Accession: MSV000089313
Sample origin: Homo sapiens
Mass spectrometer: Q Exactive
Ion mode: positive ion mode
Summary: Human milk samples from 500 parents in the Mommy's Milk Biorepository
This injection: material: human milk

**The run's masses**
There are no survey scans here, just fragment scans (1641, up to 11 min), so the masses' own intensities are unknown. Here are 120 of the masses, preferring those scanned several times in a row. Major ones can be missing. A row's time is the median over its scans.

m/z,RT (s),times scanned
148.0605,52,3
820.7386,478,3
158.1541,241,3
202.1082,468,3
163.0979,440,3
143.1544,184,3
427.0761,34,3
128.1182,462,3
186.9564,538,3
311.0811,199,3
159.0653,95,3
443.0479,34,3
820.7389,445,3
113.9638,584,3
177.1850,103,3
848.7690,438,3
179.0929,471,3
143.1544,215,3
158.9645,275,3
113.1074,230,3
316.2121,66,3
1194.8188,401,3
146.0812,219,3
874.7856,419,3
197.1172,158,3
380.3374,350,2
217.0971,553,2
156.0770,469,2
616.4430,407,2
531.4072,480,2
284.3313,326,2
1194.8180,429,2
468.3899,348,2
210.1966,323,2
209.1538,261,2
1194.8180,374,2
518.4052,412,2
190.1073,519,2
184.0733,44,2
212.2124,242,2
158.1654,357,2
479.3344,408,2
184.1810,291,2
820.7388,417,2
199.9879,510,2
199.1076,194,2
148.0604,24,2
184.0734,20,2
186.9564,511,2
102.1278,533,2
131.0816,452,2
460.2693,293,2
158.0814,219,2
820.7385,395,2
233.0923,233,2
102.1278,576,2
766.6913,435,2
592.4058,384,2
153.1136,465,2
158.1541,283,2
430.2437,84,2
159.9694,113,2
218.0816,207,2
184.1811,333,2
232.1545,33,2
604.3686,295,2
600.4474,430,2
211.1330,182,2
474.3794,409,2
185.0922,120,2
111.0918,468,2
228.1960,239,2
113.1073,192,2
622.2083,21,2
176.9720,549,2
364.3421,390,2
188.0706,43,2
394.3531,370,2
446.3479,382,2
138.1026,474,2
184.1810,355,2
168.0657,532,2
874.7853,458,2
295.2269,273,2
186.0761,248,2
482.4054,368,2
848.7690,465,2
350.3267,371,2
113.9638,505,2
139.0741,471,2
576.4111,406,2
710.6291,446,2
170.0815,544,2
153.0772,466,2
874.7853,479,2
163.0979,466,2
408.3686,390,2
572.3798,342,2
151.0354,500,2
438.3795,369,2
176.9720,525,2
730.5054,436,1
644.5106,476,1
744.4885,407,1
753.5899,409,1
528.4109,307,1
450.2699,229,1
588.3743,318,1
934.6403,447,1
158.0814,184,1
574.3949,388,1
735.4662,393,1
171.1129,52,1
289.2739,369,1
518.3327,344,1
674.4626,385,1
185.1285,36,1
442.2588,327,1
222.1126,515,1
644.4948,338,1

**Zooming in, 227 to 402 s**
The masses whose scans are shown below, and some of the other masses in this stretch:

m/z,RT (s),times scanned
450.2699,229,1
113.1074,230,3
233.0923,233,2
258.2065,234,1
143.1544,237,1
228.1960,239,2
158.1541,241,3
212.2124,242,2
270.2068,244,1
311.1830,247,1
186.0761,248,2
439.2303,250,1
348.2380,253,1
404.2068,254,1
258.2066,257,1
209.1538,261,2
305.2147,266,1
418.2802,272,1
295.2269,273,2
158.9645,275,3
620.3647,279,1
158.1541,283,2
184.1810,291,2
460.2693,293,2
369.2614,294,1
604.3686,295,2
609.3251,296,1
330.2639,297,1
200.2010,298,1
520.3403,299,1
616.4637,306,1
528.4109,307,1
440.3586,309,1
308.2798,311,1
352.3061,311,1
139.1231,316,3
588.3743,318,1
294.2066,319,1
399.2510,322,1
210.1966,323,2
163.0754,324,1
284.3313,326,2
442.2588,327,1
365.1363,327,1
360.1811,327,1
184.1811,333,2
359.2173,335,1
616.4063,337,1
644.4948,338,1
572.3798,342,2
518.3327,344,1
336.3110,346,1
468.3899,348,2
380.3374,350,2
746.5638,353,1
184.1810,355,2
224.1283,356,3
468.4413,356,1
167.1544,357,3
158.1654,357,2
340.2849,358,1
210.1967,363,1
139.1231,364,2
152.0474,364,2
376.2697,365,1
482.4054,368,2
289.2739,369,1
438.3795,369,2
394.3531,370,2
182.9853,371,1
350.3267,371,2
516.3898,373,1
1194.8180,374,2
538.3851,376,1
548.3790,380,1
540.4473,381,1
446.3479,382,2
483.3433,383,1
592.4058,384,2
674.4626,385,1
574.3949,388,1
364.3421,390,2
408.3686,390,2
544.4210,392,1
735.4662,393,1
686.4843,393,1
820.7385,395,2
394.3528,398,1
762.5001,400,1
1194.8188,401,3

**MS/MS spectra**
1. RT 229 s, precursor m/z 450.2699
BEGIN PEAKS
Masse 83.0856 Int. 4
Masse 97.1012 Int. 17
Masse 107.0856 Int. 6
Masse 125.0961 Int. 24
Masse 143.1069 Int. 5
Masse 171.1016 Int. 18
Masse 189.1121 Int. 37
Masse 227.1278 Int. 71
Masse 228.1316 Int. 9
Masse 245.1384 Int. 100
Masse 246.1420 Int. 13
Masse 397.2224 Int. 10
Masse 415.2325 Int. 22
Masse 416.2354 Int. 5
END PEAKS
Best ion formula, uncertain: C21H40NO9+.
Assigned peaks:
  83.0856 = C6H11+
  97.1012 = C7H13+
  107.0856 = C8H11+
  125.0961 = C8H13O+
  143.1069 = C8H15O2+
  171.1016 = C9H15O3+
  189.1121 = C9H17O4+
  227.1278 = C12H19O4+
  245.1384 = C12H21O5+
  397.2224 = C21H33O7+
  415.2325 = C21H35O8+

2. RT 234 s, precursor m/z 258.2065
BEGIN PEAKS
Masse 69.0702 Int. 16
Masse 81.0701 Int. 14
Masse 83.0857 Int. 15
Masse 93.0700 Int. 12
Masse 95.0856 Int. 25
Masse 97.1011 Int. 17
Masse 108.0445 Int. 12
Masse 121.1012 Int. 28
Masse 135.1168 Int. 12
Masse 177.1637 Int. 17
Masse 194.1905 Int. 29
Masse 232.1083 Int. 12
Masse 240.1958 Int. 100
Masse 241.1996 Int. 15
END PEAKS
Ion C14H28NO3+, likely [M+H]+ of C14H27NO3; structure open. (p = 0.97). Class: Fatty Acyls.
Chance of each structure for C14H27NO3 [M+H]+:
  14-amino-14-oxotetradecanoic acid, NC(=O)CCCCCCCCCCCCC(=O)O (in silico), p=16%
  not listed, p=84%
Assigned peaks:
  69.0702 = C5H9+
  81.0701 = C6H9+
  83.0857 = C6H11+
  93.0700 = C7H9+
  95.0856 = C7H11+
  97.1011 = C7H13+
  108.0445 = C6H6NO+
  121.1012 = C9H13+
  135.1168 = C10H15+
  177.1637 = C13H21+
  194.1905 = C13H24N+
  240.1958 = C14H26NO2+

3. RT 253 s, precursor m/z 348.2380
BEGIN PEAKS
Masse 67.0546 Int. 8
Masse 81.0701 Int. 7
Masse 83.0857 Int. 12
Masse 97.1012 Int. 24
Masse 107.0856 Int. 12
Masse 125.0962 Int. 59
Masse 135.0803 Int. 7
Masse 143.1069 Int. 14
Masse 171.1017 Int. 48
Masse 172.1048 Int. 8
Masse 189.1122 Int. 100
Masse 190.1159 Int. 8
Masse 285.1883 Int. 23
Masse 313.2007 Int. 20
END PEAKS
Ion C17H34NO6+, likely [M+NH4]+ of C17H30O6; structure open. (p = 0.95). Class: Fatty Acyls.
Assigned peaks:
  67.0546 = C5H7+
  81.0701 = C6H9+
  83.0857 = C6H11+
  97.1012 = C7H13+
  107.0856 = C8H11+
  125.0962 = C8H13O+
  135.0803 = C9H11O+
  143.1069 = C8H15O2+
  171.1017 = C9H15O3+
  189.1122 = C9H17O4+
  313.2007 = C17H29O5+

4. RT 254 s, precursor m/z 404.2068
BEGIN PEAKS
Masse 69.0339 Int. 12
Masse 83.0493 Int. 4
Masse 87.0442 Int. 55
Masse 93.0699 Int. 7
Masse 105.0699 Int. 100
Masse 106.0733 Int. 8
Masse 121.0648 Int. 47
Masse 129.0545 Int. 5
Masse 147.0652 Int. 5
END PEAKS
Ion C22H30NO6+, likely [M+NH4]+ of C22H26O6; structure open. (p = 0.95).
Chance of each structure for C22H26O6 [M+NH4]+:
  Cc1ccc(C2OC3COC(c4ccc(C)cc4)OC3C(C(O)CO)O2)cc1, p=47%
  Cc1ccc(C2OCC(C(O)C(O)C3COC(c4ccc(C)cc4)O3)O2)cc1, p=9%
  Cc1ccccc1C1OC2COC(c3ccccc3C)OC2C(C(O)CO)O1, p=4%
  Cc1ccc(C2OCC(C3OC(c4ccc(C)cc4)OC3C(O)CO)O2)cc1, p=3%
  not listed, p=37%
Assigned peaks:
  69.0339 = C4H5O+
  83.0493 = C5H7O+
  87.0442 = C4H7O2+
  93.0699 = C7H9+
  105.0699 = C8H9+
  121.0648 = C8H9O+
  129.0545 = C6H9O3+
  147.0652 = C6H11O4+

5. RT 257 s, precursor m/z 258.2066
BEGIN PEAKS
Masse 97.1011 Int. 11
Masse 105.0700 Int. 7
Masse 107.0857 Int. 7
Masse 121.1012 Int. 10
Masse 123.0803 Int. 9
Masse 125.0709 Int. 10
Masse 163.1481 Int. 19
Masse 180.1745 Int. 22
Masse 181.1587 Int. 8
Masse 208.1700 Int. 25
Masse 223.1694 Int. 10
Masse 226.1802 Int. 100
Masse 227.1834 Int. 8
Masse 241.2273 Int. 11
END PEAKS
Ion C14H28NO3+, likely [M+H]+ of C14H27NO3; structure open. (p = 0.88).
Assigned peaks:
  97.1011 = C7H13+
  105.0700 = C8H9+
  107.0857 = C8H11+
  121.1012 = C9H13+
  123.0803 = C8H11O+
  163.1481 = C12H19+
  180.1745 = C12H22N+
  181.1587 = C12H21O+
  208.1700 = C13H22NO+
  223.1694 = C14H23O2+
  226.1802 = C13H24NO2+

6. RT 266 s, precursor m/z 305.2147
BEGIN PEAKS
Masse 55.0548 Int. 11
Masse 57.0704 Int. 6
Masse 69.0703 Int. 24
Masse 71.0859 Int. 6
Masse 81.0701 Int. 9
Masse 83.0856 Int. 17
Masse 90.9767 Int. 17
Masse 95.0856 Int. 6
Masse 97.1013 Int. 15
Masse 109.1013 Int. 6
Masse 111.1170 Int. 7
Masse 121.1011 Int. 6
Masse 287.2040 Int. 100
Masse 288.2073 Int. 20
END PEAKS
Ion C16H33O3S+, likely [M+H]+ of C16H32O3S; structure open. (p = 0.95).
Assigned peaks:
  55.0548 = C4H7+
  57.0704 = C4H9+
  69.0703 = C5H9+
  71.0859 = C5H11+
  81.0701 = C6H9+
  83.0856 = C6H11+
  95.0856 = C7H11+
  97.1013 = C7H13+
  109.1013 = C8H13+
  111.1170 = C8H15+
  121.1011 = C9H13+
  287.2040 = C16H31O2S+

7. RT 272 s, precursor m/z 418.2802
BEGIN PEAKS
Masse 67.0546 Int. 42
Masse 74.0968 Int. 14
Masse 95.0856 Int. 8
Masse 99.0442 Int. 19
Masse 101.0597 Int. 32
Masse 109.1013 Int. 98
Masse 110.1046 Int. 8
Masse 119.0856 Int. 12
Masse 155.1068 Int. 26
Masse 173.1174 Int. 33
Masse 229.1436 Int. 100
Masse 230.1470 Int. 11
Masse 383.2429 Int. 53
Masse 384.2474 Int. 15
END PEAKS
Best ion formula, uncertain: C21H40NO7+.
Assigned peaks:
  67.0546 = C5H7+
  95.0856 = C7H11+
  99.0442 = C5H7O2+
  101.0597 = C5H9O2+
  109.1013 = C8H13+
  119.0856 = C9H11+
  155.1068 = C9H15O2+
  173.1174 = C9H17O3+
  229.1436 = C12H21O4+
  383.2429 = C21H35O6+

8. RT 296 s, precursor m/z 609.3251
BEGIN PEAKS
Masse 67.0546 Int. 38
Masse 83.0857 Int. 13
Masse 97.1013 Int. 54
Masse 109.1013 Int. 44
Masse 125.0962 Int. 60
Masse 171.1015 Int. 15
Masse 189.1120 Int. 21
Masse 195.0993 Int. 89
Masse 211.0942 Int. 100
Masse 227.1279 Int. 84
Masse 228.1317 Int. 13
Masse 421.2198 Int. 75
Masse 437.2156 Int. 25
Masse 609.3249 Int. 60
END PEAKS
Best ion formula, uncertain: C30H50NaO11+.
Assigned peaks:
  67.0546 = C5H7+
  83.0857 = C6H11+
  97.1013 = C7H13+
  109.1013 = C8H13+
  125.0962 = C8H13O+
  171.1015 = C9H15O3+
  189.1120 = C9H17O4+
  195.0993 = C9H16NaO3+
  211.0942 = C9H16NaO4+
  227.1279 = C12H19O4+
  421.2198 = C21H34NaO7+
  437.2156 = C21H34NaO8+
  609.3249 = C30H50NaO11+ (precursor)

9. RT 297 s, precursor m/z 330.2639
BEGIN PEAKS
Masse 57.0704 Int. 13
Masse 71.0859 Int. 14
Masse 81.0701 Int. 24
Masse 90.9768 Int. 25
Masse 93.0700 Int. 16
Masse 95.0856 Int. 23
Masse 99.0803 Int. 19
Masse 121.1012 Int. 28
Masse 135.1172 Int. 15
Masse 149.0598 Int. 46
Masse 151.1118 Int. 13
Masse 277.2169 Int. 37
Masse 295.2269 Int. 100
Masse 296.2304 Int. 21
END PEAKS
Ion C18H36NO4+, likely [M+NH4]+ of C18H32O4; structure open. (p = 0.94).
Assigned peaks:
  57.0704 = C4H9+
  71.0859 = C5H11+
  81.0701 = C6H9+
  93.0700 = C7H9+
  95.0856 = C7H11+
  99.0803 = C6H11O+
  121.1012 = C9H13+
  135.1172 = C10H15+
  149.0598 = C9H9O2+
  151.1118 = C10H15O+
  277.2169 = C18H29O2+
  295.2269 = C18H31O3+

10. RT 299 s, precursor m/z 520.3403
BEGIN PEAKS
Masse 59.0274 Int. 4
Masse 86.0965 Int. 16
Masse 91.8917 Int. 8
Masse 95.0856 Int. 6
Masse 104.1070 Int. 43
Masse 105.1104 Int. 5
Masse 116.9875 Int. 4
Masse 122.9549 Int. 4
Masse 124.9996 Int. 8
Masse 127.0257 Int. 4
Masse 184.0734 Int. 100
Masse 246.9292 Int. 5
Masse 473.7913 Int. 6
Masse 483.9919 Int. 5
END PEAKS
Fragments are those of a lysophosphatidylcholine. Mass fits LPC 18:2, C26H50NO7P, as [M+H]+.
Assigned peaks:
  86.0965 = C5H12N+
  95.0856 = C7H11+
  104.1070 = C5H14NO+
  124.9996 = C2H6O4P+
  184.0734 = C5H15NO4P+

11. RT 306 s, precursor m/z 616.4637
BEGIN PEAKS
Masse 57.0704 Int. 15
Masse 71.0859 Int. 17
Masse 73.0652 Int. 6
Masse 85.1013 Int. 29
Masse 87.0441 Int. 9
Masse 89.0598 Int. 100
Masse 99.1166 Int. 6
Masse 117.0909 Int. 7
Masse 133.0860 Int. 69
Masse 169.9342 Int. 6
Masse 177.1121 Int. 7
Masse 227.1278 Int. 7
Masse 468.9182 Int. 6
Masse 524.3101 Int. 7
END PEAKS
Ion C30H66NO11+, likely [M+NH4]+ of C30H62O11; structure open. (p = 0.96). Class: Organooxygen compounds.
Chance of each structure for C30H62O11 [M+NH4]+:
  CCCCCCCCCCOCCOCCOCCOCCOCCOCCOCCOCCOCCOCCO, p=46%
  not listed, p=54%
Assigned peaks:
  57.0704 = C4H9+
  71.0859 = C5H11+
  73.0652 = C4H9O+
  85.1013 = C6H13+
  87.0441 = C4H7O2+
  89.0598 = C4H9O2+
  99.1166 = C7H15+
  117.0909 = C6H13O2+
  133.0860 = C6H13O3+
  177.1121 = C8H17O4+
  227.1278 = C12H19O4+

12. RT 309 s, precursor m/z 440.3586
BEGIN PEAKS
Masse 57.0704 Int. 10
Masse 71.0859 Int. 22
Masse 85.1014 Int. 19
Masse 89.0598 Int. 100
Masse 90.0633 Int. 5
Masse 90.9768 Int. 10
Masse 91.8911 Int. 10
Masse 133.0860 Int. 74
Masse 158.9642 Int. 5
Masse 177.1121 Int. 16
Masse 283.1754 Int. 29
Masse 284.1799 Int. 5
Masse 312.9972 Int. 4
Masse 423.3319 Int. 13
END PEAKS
Ion C22H50NO7+, likely [M+NH4]+ of C22H46O7; structure open. (p = 0.95). Class: Organooxygen compounds.
Chance of each structure for C22H46O7 [M+NH4]+:
  CCCCCCCCCCOCCOCCOCCOCCOCCOCCO, p=45%
  CC(C)CCCCCCCOCCOCCOCCOCCOCCOCCO, p=6%
  not listed, p=49%
Assigned peaks:
  57.0704 = C4H9+
  71.0859 = C5H11+
  85.1014 = C6H13+
  89.0598 = C4H9O2+
  133.0860 = C6H13O3+
  177.1121 = C8H17O4+
  283.1754 = C12H27O7+
  423.3319 = C22H47O7+

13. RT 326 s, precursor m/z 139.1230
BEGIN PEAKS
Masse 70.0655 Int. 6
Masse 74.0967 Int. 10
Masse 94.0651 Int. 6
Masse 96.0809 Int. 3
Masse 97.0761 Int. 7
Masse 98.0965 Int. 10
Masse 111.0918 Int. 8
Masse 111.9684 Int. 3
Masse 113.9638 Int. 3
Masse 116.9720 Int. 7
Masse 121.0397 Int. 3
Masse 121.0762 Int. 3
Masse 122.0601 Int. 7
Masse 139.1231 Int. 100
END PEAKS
Ion formula C8H15N2+; adduct and structure open. (p = 0.91).
Assigned peaks:
  70.0655 = C4H8N+
  74.0967 = C4H12N+
  94.0651 = C6H8N+
  96.0809 = C6H10N+
  97.0761 = C5H9N2+
  98.0965 = C6H12N+
  111.0918 = C6H11N2+
  139.1231 = C8H15N2+ (precursor)

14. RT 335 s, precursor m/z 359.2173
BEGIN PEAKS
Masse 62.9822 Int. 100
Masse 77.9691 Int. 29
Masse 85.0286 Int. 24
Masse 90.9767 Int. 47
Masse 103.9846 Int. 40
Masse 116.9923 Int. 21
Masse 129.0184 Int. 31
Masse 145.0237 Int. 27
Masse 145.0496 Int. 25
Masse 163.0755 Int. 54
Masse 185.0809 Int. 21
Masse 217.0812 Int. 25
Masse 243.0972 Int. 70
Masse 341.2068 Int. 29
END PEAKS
Losses from the precursor: H2O to 341.2068. Low-mass fragments fit 145.0496 C6H9O4+, 129.0184 C5H5O4+, 85.0286 C4H5O2+.

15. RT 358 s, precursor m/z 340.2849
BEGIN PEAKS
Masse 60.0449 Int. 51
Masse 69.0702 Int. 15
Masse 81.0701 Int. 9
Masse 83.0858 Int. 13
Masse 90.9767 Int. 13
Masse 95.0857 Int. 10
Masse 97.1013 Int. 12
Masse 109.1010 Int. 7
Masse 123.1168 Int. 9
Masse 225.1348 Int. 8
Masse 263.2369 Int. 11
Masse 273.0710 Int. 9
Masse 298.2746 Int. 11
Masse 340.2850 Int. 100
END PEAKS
Ion formula C20H38NO3+; adduct and structure open. (p = 0.99).
Assigned peaks:
  60.0449 = C2H6NO+
  69.0702 = C5H9+
  81.0701 = C6H9+
  83.0858 = C6H11+
  95.0857 = C7H11+
  97.1013 = C7H13+
  109.1010 = C8H13+
  123.1168 = C9H15+
  263.2369 = C18H31O+
  298.2746 = C18H36NO2+
  340.2850 = C20H38NO3+ (precursor)

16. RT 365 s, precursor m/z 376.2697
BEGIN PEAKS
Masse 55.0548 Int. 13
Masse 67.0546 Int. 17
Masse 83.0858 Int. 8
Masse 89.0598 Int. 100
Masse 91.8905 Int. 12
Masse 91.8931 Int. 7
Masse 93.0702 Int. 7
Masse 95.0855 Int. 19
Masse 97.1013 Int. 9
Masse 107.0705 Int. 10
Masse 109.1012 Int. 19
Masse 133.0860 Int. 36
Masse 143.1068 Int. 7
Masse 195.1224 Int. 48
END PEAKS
Best ion formula, uncertain: C19H38NO6+. (p = 0.84).
Assigned peaks:
  55.0548 = C4H7+
  67.0546 = C5H7+
  83.0858 = C6H11+
  89.0598 = C4H9O2+
  93.0702 = C7H9+
  95.0855 = C7H11+
  97.1013 = C7H13+
  107.0705 = C4H11O3+
  109.1012 = C8H13+
  133.0860 = C6H13O3+
  143.1068 = C8H15O2+
  195.1224 = C8H19O5+

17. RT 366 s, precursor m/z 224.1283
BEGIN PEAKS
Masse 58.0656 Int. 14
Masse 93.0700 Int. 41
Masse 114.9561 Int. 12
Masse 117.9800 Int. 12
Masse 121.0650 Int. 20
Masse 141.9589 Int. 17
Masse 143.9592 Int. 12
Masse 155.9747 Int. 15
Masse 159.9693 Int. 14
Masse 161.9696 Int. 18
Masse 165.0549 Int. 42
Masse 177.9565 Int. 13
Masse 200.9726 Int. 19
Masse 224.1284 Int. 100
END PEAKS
Ion formula C12H18NO3+; adduct and structure open.

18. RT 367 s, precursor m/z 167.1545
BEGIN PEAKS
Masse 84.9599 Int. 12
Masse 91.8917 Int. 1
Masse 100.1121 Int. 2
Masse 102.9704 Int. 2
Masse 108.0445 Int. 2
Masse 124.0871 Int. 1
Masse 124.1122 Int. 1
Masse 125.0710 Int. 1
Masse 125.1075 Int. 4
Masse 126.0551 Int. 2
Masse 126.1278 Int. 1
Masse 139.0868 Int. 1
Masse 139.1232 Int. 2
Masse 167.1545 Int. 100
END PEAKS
Best ion formula, uncertain: C10H19N2+. May be an in-source fragment.

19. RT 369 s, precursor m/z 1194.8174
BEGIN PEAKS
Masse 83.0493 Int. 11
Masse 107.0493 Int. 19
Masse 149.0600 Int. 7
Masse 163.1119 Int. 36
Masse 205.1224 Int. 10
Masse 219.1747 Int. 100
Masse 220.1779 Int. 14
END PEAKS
[M+NH4]+ of C73H108O12, probably Antioxidant 1010, CC(C)(C)c1cc(CCC(=O)OCC(COC(=O)CCc2cc(C(C)(C)C)c(O)c(C(C)(C)C)c2)(COC(=O)CCc2cc(C(C)(C)C)c(O)c(C(C)(C)C)c2)COC(=O)CCc2cc(C(C)(C)C)c(O)c(C(C)(C)C)c2)cc(C(C)(C)C)c1O. (p = 0.70).
Chance of each structure for C73H108O12 [M+NH4]+:
  Antioxidant 1010, CC(C)(C)c1cc(CCC(=O)OCC(COC(=O)CCc2cc(C(C)(C)C)c(O)c(C(C)(C)C)c2)(COC(=O)CCc2cc(C(C)(C)C)c(O)c(C(C)(C)C)c2)COC(=O)CCc2cc(C(C)(C)C)c(O)c(C(C)(C)C)c2)cc(C(C)(C)C)c1O, p=70%
  not listed, p=30%
Assigned peaks:
  83.0493 = C5H7O+
  107.0493 = C7H7O+ hydroxybenzyl
  149.0600 = C9H9O2+
  163.1119 = C11H15O+
  205.1224 = C13H17O2+
  219.1747 = C15H23O+

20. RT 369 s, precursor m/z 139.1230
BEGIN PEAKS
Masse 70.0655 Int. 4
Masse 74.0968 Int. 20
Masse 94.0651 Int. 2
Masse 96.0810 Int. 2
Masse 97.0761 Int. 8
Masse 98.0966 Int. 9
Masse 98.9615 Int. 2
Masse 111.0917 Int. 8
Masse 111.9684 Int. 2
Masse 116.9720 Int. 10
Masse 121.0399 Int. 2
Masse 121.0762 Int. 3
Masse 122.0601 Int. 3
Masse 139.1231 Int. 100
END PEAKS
Best ion formula, uncertain: C8H15N2+. (p = 0.88).
Assigned peaks:
  70.0655 = C4H8N+
  74.0968 = C4H12N+
  94.0651 = C6H8N+
  96.0810 = C6H10N+
  97.0761 = C5H9N2+
  98.0966 = C6H12N+
  111.0917 = C6H11N2+
  139.1231 = C8H15N2+ (precursor)

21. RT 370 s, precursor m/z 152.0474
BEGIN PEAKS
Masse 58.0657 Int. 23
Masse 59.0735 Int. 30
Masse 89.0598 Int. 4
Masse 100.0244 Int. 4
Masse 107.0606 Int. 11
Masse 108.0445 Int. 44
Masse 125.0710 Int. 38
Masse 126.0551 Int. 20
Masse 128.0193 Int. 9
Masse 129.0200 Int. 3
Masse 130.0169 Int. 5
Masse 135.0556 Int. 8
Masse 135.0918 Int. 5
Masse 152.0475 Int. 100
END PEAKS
Best ion formula, uncertain: C6H11KNO+. Another ion of the same compound would help confirm this.

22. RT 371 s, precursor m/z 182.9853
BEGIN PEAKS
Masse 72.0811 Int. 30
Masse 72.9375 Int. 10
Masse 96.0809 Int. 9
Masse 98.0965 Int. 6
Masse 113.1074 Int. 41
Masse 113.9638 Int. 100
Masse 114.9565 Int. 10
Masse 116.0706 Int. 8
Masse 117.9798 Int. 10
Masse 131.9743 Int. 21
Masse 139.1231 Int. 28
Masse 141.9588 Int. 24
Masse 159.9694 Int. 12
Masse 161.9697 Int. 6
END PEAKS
Likely inorganic or metal-containing ion. (p = 0.80)

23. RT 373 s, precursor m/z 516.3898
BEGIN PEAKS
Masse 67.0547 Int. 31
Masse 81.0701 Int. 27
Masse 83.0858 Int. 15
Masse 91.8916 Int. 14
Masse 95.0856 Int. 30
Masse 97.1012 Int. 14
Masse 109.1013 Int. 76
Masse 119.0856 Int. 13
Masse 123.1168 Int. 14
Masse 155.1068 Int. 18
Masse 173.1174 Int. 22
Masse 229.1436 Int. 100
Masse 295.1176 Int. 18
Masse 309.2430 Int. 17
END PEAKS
Best ion formula, uncertain: C28H54NO7+.
Assigned peaks:
  67.0547 = C5H7+
  81.0701 = C6H9+
  83.0858 = C6H11+
  95.0856 = C7H11+
  97.1012 = C7H13+
  109.1013 = C8H13+
  119.0856 = C9H11+
  123.1168 = C9H15+
  155.1068 = C9H15O2+
  173.1174 = C9H17O3+
  229.1436 = C12H21O4+
  309.2430 = C19H33O3+

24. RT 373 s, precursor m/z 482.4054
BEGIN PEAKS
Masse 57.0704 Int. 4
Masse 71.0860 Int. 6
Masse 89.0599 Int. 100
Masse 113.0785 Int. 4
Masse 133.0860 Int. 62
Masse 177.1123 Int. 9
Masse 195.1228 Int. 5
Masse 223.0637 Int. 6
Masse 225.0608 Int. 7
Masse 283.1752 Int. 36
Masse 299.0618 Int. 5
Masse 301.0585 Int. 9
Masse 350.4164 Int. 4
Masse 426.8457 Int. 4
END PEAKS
Ion C25H56NO7+, likely [M+NH4]+ of C25H52O7; structure open. (p = 0.79).
Chance of each structure for C25H52O7 [M+NH4]+:
  CCCCCCCCCCCCCOCCOCCOCCOCCOCCOCCO, p=13%
  CCCCCCCCCCCC(C)OCCOCCOCCOCCOCCOCCO (in silico), p=7%
  not listed, p=80%
Assigned peaks:
  57.0704 = C4H9+
  71.0860 = C5H11+
  195.1228 = C8H19O5+
  283.1752 = C12H27O7+

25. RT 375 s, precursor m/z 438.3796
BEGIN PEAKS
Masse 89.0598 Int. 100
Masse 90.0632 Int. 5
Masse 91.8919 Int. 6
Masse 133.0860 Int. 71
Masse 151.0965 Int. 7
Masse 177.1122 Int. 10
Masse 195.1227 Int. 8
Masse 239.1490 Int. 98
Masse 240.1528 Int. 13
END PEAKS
Ion C23H52NO6+, likely [M+NH4]+ of C23H48O6; structure open. (p = 0.90). Class: Organooxygen compounds.
Chance of each structure for C23H48O6 [M+NH4]+:
  2-[2-[2-[2-(2-tridecoxyethoxy)ethoxy]ethoxy]ethoxy]ethanol, CCCCCCCCCCCCCOCCOCCOCCOCCOCCO, p=13%
  CCCCCCCCCCCC(C)OCCOCCOCCOCCOCCO (in silico), p=8%
  CCCCCCCC(CCCCC)OCCOCCOCCOCCOCCO, p=3%
  not listed, p=76%
Assigned peaks:
  151.0965 = C6H15O4+
  195.1227 = C8H19O5+
  239.1490 = C10H23O6+

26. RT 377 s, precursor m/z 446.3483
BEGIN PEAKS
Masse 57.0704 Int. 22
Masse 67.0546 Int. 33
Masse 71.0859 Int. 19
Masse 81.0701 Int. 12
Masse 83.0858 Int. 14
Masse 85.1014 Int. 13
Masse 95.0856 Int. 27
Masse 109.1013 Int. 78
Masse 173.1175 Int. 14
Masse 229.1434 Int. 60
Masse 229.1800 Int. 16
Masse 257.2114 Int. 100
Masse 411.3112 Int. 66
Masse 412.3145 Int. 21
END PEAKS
Best ion formula, uncertain: C24H48NO6+.
Assigned peaks:
  57.0704 = C4H9+
  67.0546 = C5H7+
  71.0859 = C5H11+
  81.0701 = C6H9+
  83.0858 = C6H11+
  85.1014 = C6H13+
  95.0856 = C7H11+
  109.1013 = C8H13+
  173.1175 = C9H17O3+
  229.1434 = C12H21O4+
  229.1800 = C13H25O3+
  257.2114 = C15H29O3+
  411.3112 = C24H43O5+

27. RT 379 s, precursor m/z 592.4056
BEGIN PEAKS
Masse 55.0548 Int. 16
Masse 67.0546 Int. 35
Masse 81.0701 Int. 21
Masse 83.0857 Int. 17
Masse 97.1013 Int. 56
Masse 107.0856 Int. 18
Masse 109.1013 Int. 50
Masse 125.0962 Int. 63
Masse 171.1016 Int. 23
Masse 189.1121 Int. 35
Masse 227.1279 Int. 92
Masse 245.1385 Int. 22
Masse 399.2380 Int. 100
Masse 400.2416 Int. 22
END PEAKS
Ion C30H58NO10+, likely [M+NH4]+ of C30H54O10; structure open. (p = 0.92).
Assigned peaks:
  55.0548 = C4H7+
  67.0546 = C5H7+
  81.0701 = C6H9+
  83.0857 = C6H11+
  97.1013 = C7H13+
  107.0856 = C8H11+
  109.1013 = C8H13+
  125.0962 = C8H13O+
  171.1016 = C9H15O3+
  189.1121 = C9H17O4+
  227.1279 = C12H19O4+
  245.1385 = C12H21O5+

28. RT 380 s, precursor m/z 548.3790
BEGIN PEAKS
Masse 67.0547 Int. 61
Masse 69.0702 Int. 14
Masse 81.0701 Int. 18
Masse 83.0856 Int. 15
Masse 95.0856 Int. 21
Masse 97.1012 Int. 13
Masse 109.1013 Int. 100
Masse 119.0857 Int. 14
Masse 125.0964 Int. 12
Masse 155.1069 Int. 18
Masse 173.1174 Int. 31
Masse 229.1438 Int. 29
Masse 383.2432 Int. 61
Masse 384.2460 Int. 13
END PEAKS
Low-mass fragments fit 173.1174 C9H17O3+, 155.1069 C9H15O2+, 125.0964 C8H13O+, 119.0857 C9H11+, 109.1013 C8H13+, 97.1012 C7H13+, 95.0856 C7H11+, 83.0856 C6H11+, 81.0701 C6H9+, 69.0702 C5H9+, 67.0547 C5H7+. Ranked ion formulas (unconfirmed): C28H54NO9+, score 0.36.

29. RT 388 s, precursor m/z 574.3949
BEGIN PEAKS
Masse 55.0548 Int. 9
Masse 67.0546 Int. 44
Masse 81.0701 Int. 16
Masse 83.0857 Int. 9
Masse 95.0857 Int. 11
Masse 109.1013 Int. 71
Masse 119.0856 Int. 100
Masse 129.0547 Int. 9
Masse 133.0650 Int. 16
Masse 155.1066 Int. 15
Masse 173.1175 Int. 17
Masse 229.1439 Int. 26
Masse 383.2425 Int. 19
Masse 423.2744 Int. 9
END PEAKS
Ion C30H56NO9+, likely [M+NH4]+ of C30H52O9; structure open. (p = 0.75).
Assigned peaks:
  55.0548 = C4H7+
  67.0546 = C5H7+
  81.0701 = C6H9+
  83.0857 = C6H11+
  95.0857 = C7H11+
  109.1013 = C8H13+
  119.0856 = C9H11+
  129.0547 = C6H9O3+
  133.0650 = C9H9O+
  155.1066 = C9H15O2+
  173.1175 = C9H17O3+
  229.1439 = C12H21O4+
  383.2425 = C21H35O6+

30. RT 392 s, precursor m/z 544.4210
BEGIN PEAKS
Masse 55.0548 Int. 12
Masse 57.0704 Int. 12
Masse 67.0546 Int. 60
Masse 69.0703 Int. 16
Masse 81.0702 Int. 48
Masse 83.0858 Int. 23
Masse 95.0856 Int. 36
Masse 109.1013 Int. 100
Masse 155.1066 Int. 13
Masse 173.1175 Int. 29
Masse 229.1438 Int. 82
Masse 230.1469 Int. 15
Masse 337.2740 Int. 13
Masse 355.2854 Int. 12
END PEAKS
Ion C30H58NO7+, likely [M+NH4]+ of C30H54O7; structure open. (p = 0.99).
Assigned peaks:
  55.0548 = C4H7+
  57.0704 = C4H9+
  67.0546 = C5H7+
  69.0703 = C5H9+
  81.0702 = C6H9+
  83.0858 = C6H11+
  95.0856 = C7H11+
  109.1013 = C8H13+
  155.1066 = C9H15O2+
  173.1175 = C9H17O3+
  229.1438 = C12H21O4+
  337.2740 = C21H37O3+
  355.2854 = C21H39O4+

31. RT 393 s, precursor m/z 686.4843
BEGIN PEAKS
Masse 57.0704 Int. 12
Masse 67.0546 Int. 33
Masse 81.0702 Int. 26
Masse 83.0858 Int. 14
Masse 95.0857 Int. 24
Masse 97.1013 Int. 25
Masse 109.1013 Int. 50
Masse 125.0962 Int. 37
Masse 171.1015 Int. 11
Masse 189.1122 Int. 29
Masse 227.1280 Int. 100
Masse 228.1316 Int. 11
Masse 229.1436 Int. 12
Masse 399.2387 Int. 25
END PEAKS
Best ion formula, uncertain: C37H68NO10+.
Assigned peaks:
  57.0704 = C4H9+
  67.0546 = C5H7+
  81.0702 = C6H9+
  83.0858 = C6H11+
  95.0857 = C7H11+
  97.1013 = C7H13+
  109.1013 = C8H13+
  125.0962 = C8H13O+
  171.1015 = C9H15O3+
  189.1122 = C9H17O4+
  227.1280 = C12H19O4+
  229.1436 = C12H21O4+
  399.2387 = C21H35O7+

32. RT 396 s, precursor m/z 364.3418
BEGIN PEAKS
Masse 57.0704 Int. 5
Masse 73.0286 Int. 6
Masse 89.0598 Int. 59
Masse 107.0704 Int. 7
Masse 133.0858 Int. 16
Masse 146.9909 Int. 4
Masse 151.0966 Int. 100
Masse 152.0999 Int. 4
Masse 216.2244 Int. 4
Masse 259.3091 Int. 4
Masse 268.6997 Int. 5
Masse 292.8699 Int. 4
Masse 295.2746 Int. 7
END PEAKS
Tentatively 2-[2-(2-tetradecoxyethoxy)ethoxy]ethanol, CCCCCCCCCCCCCCOCCOCCOCCO or a related isomer (C20H42O4, [M+NH4]+). (p = 0.50). Class: Organooxygen compounds.
Assigned peaks:
  57.0704 = C4H9+
  73.0286 = C3H5O2+
  107.0704 = C4H11O3+
  151.0966 = C6H15O4+

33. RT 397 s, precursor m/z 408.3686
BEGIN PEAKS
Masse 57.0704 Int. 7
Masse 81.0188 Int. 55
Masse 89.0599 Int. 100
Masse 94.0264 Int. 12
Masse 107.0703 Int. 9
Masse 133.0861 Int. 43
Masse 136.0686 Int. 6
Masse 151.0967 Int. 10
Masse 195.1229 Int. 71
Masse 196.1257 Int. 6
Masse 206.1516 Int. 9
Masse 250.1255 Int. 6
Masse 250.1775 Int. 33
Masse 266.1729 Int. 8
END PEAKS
Ion C22H50NO5+, likely [M+NH4]+ of C22H46O5; structure open. (p = 0.76). Class: Organooxygen compounds.
Chance of each structure for C22H46O5 [M+NH4]+:
  2-[2-[2-(2-tetradecoxyethoxy)ethoxy]ethoxy]ethanol, CCCCCCCCCCCCCCOCCOCCOCCOCCO, p=28%
  CCCCCCCCCCCCC(C)OCCOCCOCCOCCO (in silico), p=3%
  not listed, p=69%
Assigned peaks:
  57.0704 = C4H9+
  107.0703 = C4H11O3+
  151.0967 = C6H15O4+
  195.1229 = C8H19O5+

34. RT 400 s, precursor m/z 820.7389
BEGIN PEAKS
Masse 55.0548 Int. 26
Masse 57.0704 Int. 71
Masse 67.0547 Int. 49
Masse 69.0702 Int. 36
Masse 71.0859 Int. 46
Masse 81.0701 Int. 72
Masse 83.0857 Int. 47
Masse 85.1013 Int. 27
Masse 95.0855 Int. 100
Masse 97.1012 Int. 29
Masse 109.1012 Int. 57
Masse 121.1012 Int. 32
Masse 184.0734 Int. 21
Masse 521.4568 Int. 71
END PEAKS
Ion C51H98NO6+, likely [M+NH4]+ of C51H94O6; structure open. (p = 0.77).
Assigned peaks:
  55.0548 = C4H7+
  57.0704 = C4H9+
  67.0547 = C5H7+
  69.0702 = C5H9+
  71.0859 = C5H11+
  81.0701 = C6H9+
  83.0857 = C6H11+
  85.1013 = C6H13+
  95.0855 = C7H11+
  97.1012 = C7H13+
  109.1012 = C8H13+
  121.1012 = C9H13+
  521.4568 = C33H61O4+

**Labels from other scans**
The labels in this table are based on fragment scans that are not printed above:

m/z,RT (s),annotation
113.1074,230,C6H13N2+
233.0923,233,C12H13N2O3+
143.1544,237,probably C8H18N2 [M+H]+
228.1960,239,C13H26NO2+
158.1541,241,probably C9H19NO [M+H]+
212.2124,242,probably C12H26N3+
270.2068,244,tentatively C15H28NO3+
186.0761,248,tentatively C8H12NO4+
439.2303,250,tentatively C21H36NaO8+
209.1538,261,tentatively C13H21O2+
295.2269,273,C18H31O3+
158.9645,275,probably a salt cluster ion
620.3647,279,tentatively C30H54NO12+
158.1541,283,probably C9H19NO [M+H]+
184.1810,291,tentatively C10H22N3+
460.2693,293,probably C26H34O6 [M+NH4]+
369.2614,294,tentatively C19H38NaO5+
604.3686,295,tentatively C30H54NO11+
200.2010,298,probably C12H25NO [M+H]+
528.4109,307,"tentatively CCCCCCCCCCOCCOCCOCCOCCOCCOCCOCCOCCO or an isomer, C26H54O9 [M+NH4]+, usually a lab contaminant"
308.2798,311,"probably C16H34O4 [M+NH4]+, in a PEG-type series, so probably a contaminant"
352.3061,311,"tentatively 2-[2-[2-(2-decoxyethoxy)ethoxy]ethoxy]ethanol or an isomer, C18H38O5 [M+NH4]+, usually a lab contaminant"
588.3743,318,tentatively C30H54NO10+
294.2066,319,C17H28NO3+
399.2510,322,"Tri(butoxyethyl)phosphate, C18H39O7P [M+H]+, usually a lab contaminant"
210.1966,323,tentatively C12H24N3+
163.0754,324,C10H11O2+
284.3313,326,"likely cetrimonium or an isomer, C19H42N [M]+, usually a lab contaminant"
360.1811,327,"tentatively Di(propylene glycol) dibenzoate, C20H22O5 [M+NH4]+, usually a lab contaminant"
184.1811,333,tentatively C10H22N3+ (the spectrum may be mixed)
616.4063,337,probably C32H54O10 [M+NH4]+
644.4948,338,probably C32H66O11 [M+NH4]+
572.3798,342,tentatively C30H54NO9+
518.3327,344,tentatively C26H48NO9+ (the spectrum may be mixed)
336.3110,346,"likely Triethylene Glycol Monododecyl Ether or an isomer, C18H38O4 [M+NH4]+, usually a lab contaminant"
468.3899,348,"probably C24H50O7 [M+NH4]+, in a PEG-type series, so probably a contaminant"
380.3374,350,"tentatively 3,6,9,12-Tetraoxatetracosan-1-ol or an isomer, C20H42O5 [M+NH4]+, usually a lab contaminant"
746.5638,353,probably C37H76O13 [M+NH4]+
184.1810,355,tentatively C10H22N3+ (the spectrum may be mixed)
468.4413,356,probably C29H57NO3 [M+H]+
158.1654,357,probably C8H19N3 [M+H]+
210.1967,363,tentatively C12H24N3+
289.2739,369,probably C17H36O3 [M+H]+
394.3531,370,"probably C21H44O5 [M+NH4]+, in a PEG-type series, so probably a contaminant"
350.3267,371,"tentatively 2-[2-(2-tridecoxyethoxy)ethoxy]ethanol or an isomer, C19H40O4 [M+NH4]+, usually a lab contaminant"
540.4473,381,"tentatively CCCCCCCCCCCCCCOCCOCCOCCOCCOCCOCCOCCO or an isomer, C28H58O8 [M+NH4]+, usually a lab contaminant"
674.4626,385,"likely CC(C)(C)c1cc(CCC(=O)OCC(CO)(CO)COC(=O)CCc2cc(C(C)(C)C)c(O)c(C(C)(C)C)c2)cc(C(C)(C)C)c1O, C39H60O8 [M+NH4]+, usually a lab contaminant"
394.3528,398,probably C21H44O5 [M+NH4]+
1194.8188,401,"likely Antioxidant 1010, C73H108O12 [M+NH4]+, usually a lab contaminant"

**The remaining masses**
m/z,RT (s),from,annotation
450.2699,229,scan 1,tentatively C21H40NO9+
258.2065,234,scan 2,probably C14H27NO3 [M+H]+
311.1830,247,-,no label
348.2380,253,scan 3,probably C17H30O6 [M+NH4]+
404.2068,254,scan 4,probably C22H26O6 [M+NH4]+
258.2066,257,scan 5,probably C14H27NO3 [M+H]+
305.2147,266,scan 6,probably C16H32O3S [M+H]+
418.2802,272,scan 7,tentatively C21H40NO7+
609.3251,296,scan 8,tentatively C30H50NaO11+
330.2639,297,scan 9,probably C18H32O4 [M+NH4]+
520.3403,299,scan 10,"LPC 18:2, C26H50NO7P [M+H]+"
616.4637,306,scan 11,"probably C30H62O11 [M+NH4]+, in a PEG-type series, so probably a contaminant"
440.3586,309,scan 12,"probably C22H46O7 [M+NH4]+, in a PEG-type series, so probably a contaminant"
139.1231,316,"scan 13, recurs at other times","C8H15N2+ (perhaps background, or a peak's tail)"
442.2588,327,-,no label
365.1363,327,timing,"probably [M+Na]+ of the molecule that gives 360.1811 (tentatively Di(propylene glycol) dibenzoate), usually a lab contaminant"
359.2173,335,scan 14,no label
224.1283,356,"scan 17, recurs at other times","probably C12H18NO3+ (perhaps background, or a peak's tail)"
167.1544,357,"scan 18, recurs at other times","tentatively C10H19N2+ (perhaps background, or a peak's tail)"
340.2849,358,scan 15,C20H38NO3+
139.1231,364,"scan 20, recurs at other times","tentatively C8H15N2+ (perhaps background, or a peak's tail)"
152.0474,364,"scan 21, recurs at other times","tentatively C6H11KNO+ (perhaps background, or a peak's tail)"
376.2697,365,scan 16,tentatively C19H38NO6+
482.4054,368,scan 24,"probably C25H52O7 [M+NH4]+, in a PEG-type series, so probably a contaminant"
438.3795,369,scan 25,"probably C23H48O6 [M+NH4]+, in a PEG-type series, so probably a contaminant"
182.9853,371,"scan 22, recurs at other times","probably an inorganic or metal-containing ion (perhaps background, or a peak's tail)"
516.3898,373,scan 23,tentatively C28H54NO7+
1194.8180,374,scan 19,"likely Antioxidant 1010, C73H108O12 [M+NH4]+, usually a lab contaminant"
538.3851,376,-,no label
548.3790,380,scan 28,no label
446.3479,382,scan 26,tentatively C24H48NO6+
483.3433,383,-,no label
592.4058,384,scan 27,probably C30H54O10 [M+NH4]+
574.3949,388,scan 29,probably C30H52O9 [M+NH4]+
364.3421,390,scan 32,"tentatively 2-[2-(2-tetradecoxyethoxy)ethoxy]ethanol or an isomer, C20H42O4 [M+NH4]+, usually a lab contaminant"
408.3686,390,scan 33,"probably C22H46O5 [M+NH4]+, in a PEG-type series, so probably a contaminant"
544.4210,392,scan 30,probably C30H54O7 [M+NH4]+
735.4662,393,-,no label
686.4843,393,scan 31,tentatively C37H68NO10+
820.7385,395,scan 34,probably C51H94O6 [M+NH4]+
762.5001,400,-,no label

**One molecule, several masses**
- At 327 s, 2 masses probably come from one molecule, tentatively Di(propylene glycol) dibenzoate (C20H22O5), usually a lab contaminant: 360.1811 [M+NH4]+ and 365.1363 [M+Na]+.